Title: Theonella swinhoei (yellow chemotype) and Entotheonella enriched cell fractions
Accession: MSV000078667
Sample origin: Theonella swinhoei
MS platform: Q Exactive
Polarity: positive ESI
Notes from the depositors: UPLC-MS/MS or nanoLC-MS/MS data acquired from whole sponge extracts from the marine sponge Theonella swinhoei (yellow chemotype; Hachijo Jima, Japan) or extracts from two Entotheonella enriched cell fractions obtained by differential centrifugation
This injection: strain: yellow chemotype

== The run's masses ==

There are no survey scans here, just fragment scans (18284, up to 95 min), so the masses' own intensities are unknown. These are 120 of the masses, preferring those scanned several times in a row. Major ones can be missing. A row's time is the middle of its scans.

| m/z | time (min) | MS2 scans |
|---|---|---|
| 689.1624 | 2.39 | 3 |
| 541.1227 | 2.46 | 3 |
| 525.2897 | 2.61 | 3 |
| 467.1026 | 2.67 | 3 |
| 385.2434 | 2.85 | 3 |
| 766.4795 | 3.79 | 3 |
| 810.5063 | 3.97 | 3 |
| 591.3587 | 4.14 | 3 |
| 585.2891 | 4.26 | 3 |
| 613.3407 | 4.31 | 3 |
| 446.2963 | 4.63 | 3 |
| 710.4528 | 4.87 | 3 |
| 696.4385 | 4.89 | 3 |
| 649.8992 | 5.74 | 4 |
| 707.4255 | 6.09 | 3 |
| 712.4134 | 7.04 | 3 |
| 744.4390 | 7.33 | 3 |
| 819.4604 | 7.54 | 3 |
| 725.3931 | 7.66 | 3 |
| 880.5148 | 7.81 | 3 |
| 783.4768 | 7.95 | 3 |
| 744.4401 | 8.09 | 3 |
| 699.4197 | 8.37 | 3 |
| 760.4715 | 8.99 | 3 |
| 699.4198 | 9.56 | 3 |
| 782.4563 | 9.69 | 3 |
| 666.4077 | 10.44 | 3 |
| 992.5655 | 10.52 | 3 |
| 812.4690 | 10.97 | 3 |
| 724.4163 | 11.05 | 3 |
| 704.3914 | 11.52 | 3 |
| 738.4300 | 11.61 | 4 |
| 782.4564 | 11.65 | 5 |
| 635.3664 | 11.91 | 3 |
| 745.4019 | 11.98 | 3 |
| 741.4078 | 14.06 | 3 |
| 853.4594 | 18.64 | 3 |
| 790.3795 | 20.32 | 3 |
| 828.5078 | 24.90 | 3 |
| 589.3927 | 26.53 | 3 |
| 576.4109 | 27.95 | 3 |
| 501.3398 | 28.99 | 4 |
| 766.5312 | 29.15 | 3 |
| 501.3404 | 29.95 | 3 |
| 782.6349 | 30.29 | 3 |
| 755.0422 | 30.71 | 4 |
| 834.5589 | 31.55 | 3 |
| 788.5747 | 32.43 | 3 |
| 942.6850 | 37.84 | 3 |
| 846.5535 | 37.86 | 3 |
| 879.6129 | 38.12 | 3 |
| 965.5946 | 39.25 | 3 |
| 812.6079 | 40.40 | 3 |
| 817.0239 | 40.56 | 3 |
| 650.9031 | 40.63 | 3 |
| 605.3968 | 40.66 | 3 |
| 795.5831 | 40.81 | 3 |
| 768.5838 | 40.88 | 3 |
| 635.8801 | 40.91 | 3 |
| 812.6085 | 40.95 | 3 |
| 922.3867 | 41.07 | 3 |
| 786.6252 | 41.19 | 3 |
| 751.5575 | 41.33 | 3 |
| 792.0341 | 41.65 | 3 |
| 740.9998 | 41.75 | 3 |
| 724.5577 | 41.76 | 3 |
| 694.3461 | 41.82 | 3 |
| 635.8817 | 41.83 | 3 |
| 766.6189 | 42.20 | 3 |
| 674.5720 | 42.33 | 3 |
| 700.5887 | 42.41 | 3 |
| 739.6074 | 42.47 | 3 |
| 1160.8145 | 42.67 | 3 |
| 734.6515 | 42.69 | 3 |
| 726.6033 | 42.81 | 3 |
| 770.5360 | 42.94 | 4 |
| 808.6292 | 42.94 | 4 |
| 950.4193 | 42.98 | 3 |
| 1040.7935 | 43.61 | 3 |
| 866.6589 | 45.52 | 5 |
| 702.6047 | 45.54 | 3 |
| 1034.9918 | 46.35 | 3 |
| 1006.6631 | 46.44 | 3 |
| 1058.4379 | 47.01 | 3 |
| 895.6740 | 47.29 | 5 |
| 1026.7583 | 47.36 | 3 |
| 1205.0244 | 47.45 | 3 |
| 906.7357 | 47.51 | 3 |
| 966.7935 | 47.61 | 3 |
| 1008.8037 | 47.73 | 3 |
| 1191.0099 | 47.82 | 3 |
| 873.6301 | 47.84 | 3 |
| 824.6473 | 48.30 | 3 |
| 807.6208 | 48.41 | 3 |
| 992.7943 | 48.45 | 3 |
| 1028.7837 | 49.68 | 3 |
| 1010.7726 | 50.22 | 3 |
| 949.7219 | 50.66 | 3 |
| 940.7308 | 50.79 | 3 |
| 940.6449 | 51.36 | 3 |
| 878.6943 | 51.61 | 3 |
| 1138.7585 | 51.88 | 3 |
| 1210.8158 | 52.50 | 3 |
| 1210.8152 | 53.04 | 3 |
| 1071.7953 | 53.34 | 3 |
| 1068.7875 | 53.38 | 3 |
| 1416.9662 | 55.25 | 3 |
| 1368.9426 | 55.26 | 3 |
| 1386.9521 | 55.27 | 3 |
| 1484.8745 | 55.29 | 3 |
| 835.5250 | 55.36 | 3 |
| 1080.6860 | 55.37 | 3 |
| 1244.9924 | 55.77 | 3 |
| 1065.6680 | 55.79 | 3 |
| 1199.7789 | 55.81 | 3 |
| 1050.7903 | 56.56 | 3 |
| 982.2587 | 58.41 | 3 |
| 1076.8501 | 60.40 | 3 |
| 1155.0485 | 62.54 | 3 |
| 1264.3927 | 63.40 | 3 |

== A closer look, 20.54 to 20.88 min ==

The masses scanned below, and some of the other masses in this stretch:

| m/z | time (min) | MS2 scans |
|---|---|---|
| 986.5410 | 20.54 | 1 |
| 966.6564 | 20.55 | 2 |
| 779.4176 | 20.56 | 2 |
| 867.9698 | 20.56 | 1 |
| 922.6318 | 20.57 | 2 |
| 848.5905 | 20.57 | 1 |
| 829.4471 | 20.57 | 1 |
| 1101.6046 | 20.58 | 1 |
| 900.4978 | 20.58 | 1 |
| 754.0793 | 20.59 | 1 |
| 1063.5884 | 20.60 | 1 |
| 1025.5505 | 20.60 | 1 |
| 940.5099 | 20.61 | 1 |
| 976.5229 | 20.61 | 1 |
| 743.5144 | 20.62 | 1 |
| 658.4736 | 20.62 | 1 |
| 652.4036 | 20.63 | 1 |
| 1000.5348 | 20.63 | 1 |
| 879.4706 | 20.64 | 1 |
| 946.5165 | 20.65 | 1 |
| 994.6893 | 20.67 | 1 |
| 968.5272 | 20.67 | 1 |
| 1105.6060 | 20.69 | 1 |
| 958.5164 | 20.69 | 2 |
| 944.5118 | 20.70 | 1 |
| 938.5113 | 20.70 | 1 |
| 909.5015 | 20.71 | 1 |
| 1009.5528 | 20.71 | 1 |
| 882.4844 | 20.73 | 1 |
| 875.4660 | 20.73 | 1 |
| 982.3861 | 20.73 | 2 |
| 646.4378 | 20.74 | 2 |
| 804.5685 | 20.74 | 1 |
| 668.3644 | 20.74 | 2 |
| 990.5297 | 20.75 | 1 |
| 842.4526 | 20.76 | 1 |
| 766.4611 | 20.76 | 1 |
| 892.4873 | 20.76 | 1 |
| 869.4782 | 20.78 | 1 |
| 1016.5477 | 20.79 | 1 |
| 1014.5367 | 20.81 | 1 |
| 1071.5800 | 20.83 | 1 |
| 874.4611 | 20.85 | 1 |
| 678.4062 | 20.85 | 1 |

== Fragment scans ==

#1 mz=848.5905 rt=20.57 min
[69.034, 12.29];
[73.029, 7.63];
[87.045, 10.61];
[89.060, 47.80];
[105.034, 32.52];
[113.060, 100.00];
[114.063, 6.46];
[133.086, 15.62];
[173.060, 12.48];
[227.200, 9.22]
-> Ion formula probably C41H86NO16+. Estimated probability 0.68.
Annotated peaks:
- 227.200: C14H27O2+
- 113.060: C6H9O2+
- 105.034: C7H5O+
- 89.060: C4H9O2+
- 87.045: C4H7O2+
- 73.029: C3H5O2+
- 69.034: C4H5O+
Structure candidates for C41H82O16 [M+NH4]+, most likely first:
- CCCCCCCCCCCC(=O)OCCOCCOCCOCCOCCOCCOCCOCCOCCOCCOCCOCCOCCOCCOC (34%)
- none of these (66%)

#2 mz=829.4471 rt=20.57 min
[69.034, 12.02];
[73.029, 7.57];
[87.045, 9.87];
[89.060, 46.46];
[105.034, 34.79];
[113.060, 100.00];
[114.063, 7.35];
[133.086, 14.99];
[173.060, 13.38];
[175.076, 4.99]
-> Small ions: 89.060 C4H9O2+, 87.045 C4H7O2+, 73.029 C3H5O2+. Commonly read as 89.060 (polyethylene glycol unit), though other structures fit. No formula scored well. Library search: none.

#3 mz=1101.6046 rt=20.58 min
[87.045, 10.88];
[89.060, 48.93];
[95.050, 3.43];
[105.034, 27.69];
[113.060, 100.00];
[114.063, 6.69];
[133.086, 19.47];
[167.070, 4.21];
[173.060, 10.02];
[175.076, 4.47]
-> Small ions: 89.060 C4H9O2+, 87.045 C4H7O2+. Commonly read as 89.060 (polyethylene glycol unit), though other structures fit. No formula scored well. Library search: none.

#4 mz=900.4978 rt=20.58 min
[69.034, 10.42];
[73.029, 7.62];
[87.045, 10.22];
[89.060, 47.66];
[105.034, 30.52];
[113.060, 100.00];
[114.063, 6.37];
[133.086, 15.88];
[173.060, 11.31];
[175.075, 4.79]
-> Small ions: 89.060 C4H9O2+, 87.045 C4H7O2+, 73.029 C3H5O2+. Commonly read as 89.060 (polyethylene glycol unit), though other structures fit. No formula scored well. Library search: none.

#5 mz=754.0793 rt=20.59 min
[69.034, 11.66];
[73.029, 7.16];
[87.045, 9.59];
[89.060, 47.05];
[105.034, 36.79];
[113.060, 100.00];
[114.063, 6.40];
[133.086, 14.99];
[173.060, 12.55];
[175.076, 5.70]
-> Small ions: 89.060 C4H9O2+, 87.045 C4H7O2+, 73.029 C3H5O2+. Commonly read as 89.060 (polyethylene glycol unit), though other structures fit. No formula scored well. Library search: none.

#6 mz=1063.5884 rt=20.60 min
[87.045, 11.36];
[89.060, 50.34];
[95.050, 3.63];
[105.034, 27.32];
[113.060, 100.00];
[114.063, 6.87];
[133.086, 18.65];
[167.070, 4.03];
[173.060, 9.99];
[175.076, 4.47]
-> Small ions: 89.060 C4H9O2+, 87.045 C4H7O2+. Commonly read as 89.060 (polyethylene glycol unit), though other structures fit. No formula scored well. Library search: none.

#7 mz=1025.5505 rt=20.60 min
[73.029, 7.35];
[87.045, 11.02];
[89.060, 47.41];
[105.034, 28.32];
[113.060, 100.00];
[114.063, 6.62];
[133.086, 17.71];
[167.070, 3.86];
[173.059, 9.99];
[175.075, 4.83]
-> Small ions: 89.060 C4H9O2+, 87.045 C4H7O2+, 73.029 C3H5O2+. Commonly read as 89.060 (polyethylene glycol unit), though other structures fit. No formula scored well. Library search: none.

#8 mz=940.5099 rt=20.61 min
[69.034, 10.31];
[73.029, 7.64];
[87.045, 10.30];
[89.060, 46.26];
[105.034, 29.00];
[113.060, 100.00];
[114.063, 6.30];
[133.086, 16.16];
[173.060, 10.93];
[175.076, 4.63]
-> Small ions: 89.060 C4H9O2+, 87.045 C4H7O2+, 73.029 C3H5O2+. Commonly read as 89.060 (polyethylene glycol unit), though other structures fit. No formula scored well. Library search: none.

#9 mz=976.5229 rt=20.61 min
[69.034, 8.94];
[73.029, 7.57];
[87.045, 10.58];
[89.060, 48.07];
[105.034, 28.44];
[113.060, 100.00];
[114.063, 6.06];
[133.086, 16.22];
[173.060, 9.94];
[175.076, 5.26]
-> Small ions: 89.060 C4H9O2+, 87.045 C4H7O2+, 73.029 C3H5O2+. Commonly read as 89.060 (polyethylene glycol unit), though other structures fit. No formula scored well. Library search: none.

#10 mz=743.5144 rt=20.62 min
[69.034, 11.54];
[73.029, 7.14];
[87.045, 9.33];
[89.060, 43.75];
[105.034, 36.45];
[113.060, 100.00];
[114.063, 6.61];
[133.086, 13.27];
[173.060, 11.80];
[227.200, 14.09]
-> Ion formula probably C37H75O14+. Estimated probability 0.56.
Annotated peaks:
- 227.200: C14H27O2+
- 113.060: C6H9O2+
- 105.034: C7H5O+
- 89.060: C4H9O2+
- 87.045: C4H7O2+
- 73.029: C3H5O2+
- 69.034: C4H5O+
Structure candidates for C37H74O14 [M+H]+, most likely first:
- CCCCCCCCCCCC(=O)OCCOCCOCCOCCOCCOCCOCCOCCOCCOCCOCCOCCOC (39%)
- none of these (61%)

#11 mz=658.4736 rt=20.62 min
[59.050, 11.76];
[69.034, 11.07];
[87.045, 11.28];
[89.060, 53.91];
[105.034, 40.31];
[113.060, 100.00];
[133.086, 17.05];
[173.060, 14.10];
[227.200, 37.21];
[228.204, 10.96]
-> Ion formula probably C32H68NO12+. Estimated probability 0.68.
Annotated peaks:
- 227.200: C14H27O2+
- 113.060: C6H9O2+
- 105.034: C7H5O+
- 89.060: C4H9O2+
- 87.045: C4H7O2+
- 69.034: C4H5O+
- 59.050: C3H7O+
Structure candidates for C32H64O12 [M+NH4]+, most likely first:
- CCCCCCCCCCCC(=O)OCCOCCOCCOCCOCCOCCOCCOCCOCCOCCO (29%)
- none of these (71%)

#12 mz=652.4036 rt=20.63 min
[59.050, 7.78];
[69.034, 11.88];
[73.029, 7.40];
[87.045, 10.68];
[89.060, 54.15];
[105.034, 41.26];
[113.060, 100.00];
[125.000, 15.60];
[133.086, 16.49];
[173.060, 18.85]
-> Small ions: 89.060 C4H9O2+, 87.045 C4H7O2+, 73.029 C3H5O2+, 59.050 C3H7O+. Commonly read as 89.060 (polyethylene glycol unit), though other structures fit. No formula scored well. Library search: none.

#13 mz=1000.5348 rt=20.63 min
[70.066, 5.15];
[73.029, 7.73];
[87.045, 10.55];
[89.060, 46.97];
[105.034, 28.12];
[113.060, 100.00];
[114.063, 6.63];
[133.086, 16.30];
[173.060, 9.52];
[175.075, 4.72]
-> Small ions: 89.060 C4H9O2+, 87.045 C4H7O2+, 73.029 C3H5O2+, 70.066 C4H8N+. Commonly read as 89.060 (polyethylene glycol unit), though other structures fit. No formula scored well. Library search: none.

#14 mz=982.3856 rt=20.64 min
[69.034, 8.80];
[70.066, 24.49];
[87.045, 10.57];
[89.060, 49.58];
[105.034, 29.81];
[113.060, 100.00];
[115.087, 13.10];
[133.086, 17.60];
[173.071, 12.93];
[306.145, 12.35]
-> Small ions: 115.087 C5H11N2O+, 89.060 C4H9O2+, 87.045 C4H7O2+, 70.066 C4H8N+. Commonly read as 89.060 (polyethylene glycol unit), 70.066 (proline immonium), though other structures fit. No formula scored well. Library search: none.

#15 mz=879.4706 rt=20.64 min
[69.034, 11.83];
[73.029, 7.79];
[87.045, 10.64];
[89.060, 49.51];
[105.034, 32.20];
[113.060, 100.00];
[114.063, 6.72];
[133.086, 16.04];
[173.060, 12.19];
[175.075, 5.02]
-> Small ions: 89.060 C4H9O2+, 87.045 C4H7O2+, 73.029 C3H5O2+. Commonly read as 89.060 (polyethylene glycol unit), though other structures fit. No formula scored well. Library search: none.

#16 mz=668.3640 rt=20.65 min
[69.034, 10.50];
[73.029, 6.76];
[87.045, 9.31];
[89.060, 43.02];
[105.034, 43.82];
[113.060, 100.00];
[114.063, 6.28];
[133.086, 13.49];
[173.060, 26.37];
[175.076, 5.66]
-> Small ions: 89.060 C4H9O2+, 87.045 C4H7O2+, 73.029 C3H5O2+. Commonly read as 89.060 (polyethylene glycol unit), though other structures fit. No formula scored well. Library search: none.

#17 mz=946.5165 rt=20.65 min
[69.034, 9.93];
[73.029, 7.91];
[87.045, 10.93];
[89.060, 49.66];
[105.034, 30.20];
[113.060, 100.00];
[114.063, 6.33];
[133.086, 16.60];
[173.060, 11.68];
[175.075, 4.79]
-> Small ions: 89.060 C4H9O2+, 87.045 C4H7O2+, 73.029 C3H5O2+. Commonly read as 89.060 (polyethylene glycol unit), though other structures fit. No formula scored well. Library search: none.

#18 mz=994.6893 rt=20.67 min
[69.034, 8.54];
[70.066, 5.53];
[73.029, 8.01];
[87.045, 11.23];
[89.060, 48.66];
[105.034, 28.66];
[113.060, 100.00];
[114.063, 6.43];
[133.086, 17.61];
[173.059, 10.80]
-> Small ions: 89.060 C4H9O2+, 87.045 C4H7O2+, 73.029 C3H5O2+, 70.066 C4H8N+. Commonly read as 89.060 (polyethylene glycol unit), though other structures fit. No formula scored well. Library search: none.

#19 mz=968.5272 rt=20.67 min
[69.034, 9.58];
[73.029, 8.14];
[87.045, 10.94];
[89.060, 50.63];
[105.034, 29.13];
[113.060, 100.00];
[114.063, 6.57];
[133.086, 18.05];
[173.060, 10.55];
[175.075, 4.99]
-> Small ions: 89.060 C4H9O2+, 87.045 C4H7O2+, 73.029 C3H5O2+. Commonly read as 89.060 (polyethylene glycol unit), though other structures fit. No formula scored well. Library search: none.

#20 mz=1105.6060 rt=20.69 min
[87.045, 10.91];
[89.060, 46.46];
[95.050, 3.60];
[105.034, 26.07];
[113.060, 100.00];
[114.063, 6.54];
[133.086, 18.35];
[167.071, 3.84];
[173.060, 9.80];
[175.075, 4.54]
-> Small ions: 89.060 C4H9O2+, 87.045 C4H7O2+. Commonly read as 89.060 (polyethylene glycol unit), though other structures fit. No formula scored well. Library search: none.

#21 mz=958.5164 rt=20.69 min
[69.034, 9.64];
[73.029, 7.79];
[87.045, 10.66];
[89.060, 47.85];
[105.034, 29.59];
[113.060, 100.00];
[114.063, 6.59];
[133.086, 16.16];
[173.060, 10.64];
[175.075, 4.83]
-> Small ions: 89.060 C4H9O2+, 87.045 C4H7O2+, 73.029 C3H5O2+. Commonly read as 89.060 (polyethylene glycol unit), though other structures fit. No formula scored well. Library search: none.

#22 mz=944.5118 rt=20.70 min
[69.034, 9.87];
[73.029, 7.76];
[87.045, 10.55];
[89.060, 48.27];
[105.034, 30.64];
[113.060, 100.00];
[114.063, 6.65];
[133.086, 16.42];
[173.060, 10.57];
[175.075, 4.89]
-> Ion formula probably C47H78NO18+. Estimated probability 0.53.
Annotated peaks:
- 175.075: C11H11O2+
- 113.060: C6H9O2+
- 105.034: C7H5O+
- 89.060: C4H9O2+
- 87.045: C4H7O2+
- 73.029: C3H5O2+
- 69.034: C4H5O+

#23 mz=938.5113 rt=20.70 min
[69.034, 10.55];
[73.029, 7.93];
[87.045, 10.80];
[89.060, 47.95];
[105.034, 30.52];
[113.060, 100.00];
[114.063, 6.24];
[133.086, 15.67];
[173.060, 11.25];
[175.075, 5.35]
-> Ion formula probably C48H76NO17+. Estimated probability 0.53.
Annotated peaks:
- 175.075: C11H11O2+
- 113.060: C6H9O2+
- 105.034: C7H5O+
- 89.060: C4H9O2+
- 87.045: C4H7O2+
- 73.029: C3H5O2+
- 69.034: C4H5O+

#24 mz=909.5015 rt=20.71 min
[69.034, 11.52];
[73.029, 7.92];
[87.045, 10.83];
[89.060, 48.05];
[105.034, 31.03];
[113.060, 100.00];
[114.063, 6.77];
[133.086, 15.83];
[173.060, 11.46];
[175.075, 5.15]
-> Small ions: 89.060 C4H9O2+, 87.045 C4H7O2+, 73.029 C3H5O2+. Commonly read as 89.060 (polyethylene glycol unit), though other structures fit. No formula scored well. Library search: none.

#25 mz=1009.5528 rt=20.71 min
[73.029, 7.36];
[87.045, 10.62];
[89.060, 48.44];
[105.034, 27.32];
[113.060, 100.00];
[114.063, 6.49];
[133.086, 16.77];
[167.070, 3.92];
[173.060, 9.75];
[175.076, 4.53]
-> Small ions: 89.060 C4H9O2+, 87.045 C4H7O2+, 73.029 C3H5O2+. Commonly read as 89.060 (polyethylene glycol unit), though other structures fit. No formula scored well. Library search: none.

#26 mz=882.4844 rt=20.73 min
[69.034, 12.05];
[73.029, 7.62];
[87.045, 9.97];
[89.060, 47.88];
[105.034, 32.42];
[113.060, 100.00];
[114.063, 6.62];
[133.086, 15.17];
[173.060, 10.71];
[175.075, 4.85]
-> C45H72NO16+; most likely C45H68O16 as [M+NH4]+. No structure assigned. Estimated probability 0.84.
Annotated peaks:
- 175.075: C11H11O2+
- 113.060: C6H9O2+
- 105.034: C7H5O+
- 89.060: C4H9O2+
- 87.045: C4H7O2+
- 73.029: C3H5O2+
- 69.034: C4H5O+

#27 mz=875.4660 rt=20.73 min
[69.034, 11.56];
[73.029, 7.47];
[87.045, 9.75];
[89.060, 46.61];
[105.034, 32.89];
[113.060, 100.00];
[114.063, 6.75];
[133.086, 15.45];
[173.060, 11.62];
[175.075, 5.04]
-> Small ions: 89.060 C4H9O2+, 87.045 C4H7O2+, 73.029 C3H5O2+. Commonly read as 89.060 (polyethylene glycol unit), though other structures fit. No formula scored well. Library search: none.

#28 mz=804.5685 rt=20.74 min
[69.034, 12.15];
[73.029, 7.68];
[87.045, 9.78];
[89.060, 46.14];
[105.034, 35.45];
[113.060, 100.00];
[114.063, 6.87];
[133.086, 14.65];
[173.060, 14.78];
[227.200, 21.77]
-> Ion formula probably C39H82NO15+. Estimated probability 0.55.
Annotated peaks:
- 227.200: C14H27O2+
- 113.060: C6H9O2+
- 105.034: C7H5O+
- 89.060: C4H9O2+
- 87.045: C4H7O2+
- 73.029: C3H5O2+
- 69.034: C4H5O+
Structure candidates for C39H78O15 [M+NH4]+, most likely first:
- CCCCCCCCCCCC(=O)OCCOCCOCCOCCOCCOCCOCCOCCOCCOCCOCCOCCOCCOC (27%)
- none of these (73%)

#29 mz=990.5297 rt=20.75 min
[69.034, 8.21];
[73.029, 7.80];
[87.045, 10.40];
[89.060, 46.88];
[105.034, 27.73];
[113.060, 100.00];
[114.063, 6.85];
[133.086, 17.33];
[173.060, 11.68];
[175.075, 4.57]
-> Ion formula probably C48H80NO20+. Estimated probability 0.56.
Annotated peaks:
- 175.075: C11H11O2+
- 113.060: C6H9O2+
- 105.034: C7H5O+
- 89.060: C4H9O2+
- 87.045: C4H7O2+
- 73.029: C3H5O2+
- 69.034: C4H5O+

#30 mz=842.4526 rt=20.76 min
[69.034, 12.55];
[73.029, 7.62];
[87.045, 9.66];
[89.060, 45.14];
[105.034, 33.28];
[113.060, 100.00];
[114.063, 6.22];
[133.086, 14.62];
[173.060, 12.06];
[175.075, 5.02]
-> C42H68NO16+; most likely C42H64O16 as [M+NH4]+. No structure assigned. Estimated probability 0.84.
Annotated peaks:
- 175.075: C11H11O2+
- 113.060: C6H9O2+
- 105.034: C7H5O+
- 89.060: C4H9O2+
- 87.045: C4H7O2+
- 73.029: C3H5O2+
- 69.034: C4H5O+

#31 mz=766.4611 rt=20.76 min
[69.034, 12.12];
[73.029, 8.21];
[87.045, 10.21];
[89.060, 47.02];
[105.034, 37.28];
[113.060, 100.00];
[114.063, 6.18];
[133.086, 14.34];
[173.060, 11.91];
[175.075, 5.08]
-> Small ions: 89.060 C4H9O2+, 87.045 C4H7O2+, 73.029 C3H5O2+. Commonly read as 89.060 (polyethylene glycol unit), though other structures fit. No formula scored well. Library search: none.

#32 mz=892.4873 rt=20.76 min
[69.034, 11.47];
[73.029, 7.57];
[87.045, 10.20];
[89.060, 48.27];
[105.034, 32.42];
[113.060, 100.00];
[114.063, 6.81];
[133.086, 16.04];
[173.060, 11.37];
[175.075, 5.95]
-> Small ions: 89.060 C4H9O2+, 87.045 C4H7O2+, 73.029 C3H5O2+. Commonly read as 89.060 (polyethylene glycol unit), though other structures fit. No formula scored well. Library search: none.

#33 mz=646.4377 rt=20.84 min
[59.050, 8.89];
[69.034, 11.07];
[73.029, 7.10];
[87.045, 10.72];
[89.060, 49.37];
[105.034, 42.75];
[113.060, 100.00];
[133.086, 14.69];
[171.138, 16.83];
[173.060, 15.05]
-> Tentatively CCCCCCCC(=O)OCCOCCOCCOCCOCCOCCOCCOCCOCCOCCOCCO (C30H60O13, [M+NH4]+). A better scan would help confirm this. Estimated probability 0.51.
Annotated peaks:
- 171.138: C10H19O2+
- 113.060: C6H9O2+
- 105.034: C7H5O+
- 89.060: C4H9O2+
- 87.045: C4H7O2+
- 73.029: C3H5O2+
- 69.034: C4H5O+
- 59.050: C3H7O+
Structure candidates for C30H60O13 [M+NH4]+, most likely first:
- CCCCCCCC(=O)OCCOCCOCCOCCOCCOCCOCCOCCOCCOCCOCCO (51%)
- CCCCC(CC)C(=O)OCCOCCOCCOCCOCCOCCOCCOCCOCCOCCOCCO (5%)
- none of these (44%)

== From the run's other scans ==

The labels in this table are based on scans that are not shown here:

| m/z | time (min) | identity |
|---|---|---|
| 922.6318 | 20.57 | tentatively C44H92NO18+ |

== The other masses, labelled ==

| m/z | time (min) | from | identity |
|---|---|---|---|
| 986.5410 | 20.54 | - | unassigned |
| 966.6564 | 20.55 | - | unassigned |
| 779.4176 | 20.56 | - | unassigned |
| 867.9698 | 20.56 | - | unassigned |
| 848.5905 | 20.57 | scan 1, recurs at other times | tentatively C41H86NO16+ (perhaps background, or a peak's tail) |
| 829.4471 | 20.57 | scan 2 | unassigned |
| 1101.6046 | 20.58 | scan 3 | unassigned |
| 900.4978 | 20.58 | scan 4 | unassigned |
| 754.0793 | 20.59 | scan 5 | unassigned |
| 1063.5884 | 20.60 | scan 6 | unassigned |
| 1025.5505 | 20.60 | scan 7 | unassigned |
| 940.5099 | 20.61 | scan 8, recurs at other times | unassigned (perhaps background, or a peak's tail) |
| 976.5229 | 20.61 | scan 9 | unassigned |
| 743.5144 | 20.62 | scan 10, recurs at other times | tentatively C37H75O14+ (perhaps background, or a peak's tail) |
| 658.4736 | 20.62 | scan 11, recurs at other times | tentatively C32H68NO12+ (perhaps background, or a peak's tail) |
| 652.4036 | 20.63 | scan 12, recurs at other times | unassigned (perhaps background, or a peak's tail) |
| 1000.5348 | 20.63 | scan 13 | unassigned |
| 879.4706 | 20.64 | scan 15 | unassigned |
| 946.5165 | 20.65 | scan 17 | unassigned |
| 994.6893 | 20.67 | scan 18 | unassigned |
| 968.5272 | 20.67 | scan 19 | unassigned |
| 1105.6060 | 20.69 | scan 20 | unassigned |
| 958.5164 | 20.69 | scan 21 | unassigned |
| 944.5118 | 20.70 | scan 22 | tentatively C47H78NO18+ |
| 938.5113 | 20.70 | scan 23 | tentatively C48H76NO17+ |
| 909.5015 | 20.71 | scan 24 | unassigned |
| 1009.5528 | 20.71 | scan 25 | unassigned |
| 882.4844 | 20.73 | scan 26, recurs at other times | probably C45H68O16 [M+NH4]+ (perhaps background, or a peak's tail) |
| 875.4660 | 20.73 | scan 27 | unassigned |
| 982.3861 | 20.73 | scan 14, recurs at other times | unassigned (perhaps background, or a peak's tail) |
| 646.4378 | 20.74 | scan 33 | tentatively CCCCCCCC(=O)OCCOCCOCCOCCOCCOCCOCCOCCOCCOCCOCCO, C30H60O13 [M+NH4]+, usually a lab contaminant |
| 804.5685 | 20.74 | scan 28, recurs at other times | tentatively C39H82NO15+ (perhaps background, or a peak's tail) |
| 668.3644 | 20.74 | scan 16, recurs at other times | unassigned (perhaps background, or a peak's tail) |
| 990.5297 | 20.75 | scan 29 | tentatively C48H80NO20+ |
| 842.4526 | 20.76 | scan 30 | probably C42H64O16 [M+NH4]+ |
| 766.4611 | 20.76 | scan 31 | unassigned |
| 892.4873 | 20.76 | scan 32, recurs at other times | unassigned (perhaps background, or a peak's tail) |
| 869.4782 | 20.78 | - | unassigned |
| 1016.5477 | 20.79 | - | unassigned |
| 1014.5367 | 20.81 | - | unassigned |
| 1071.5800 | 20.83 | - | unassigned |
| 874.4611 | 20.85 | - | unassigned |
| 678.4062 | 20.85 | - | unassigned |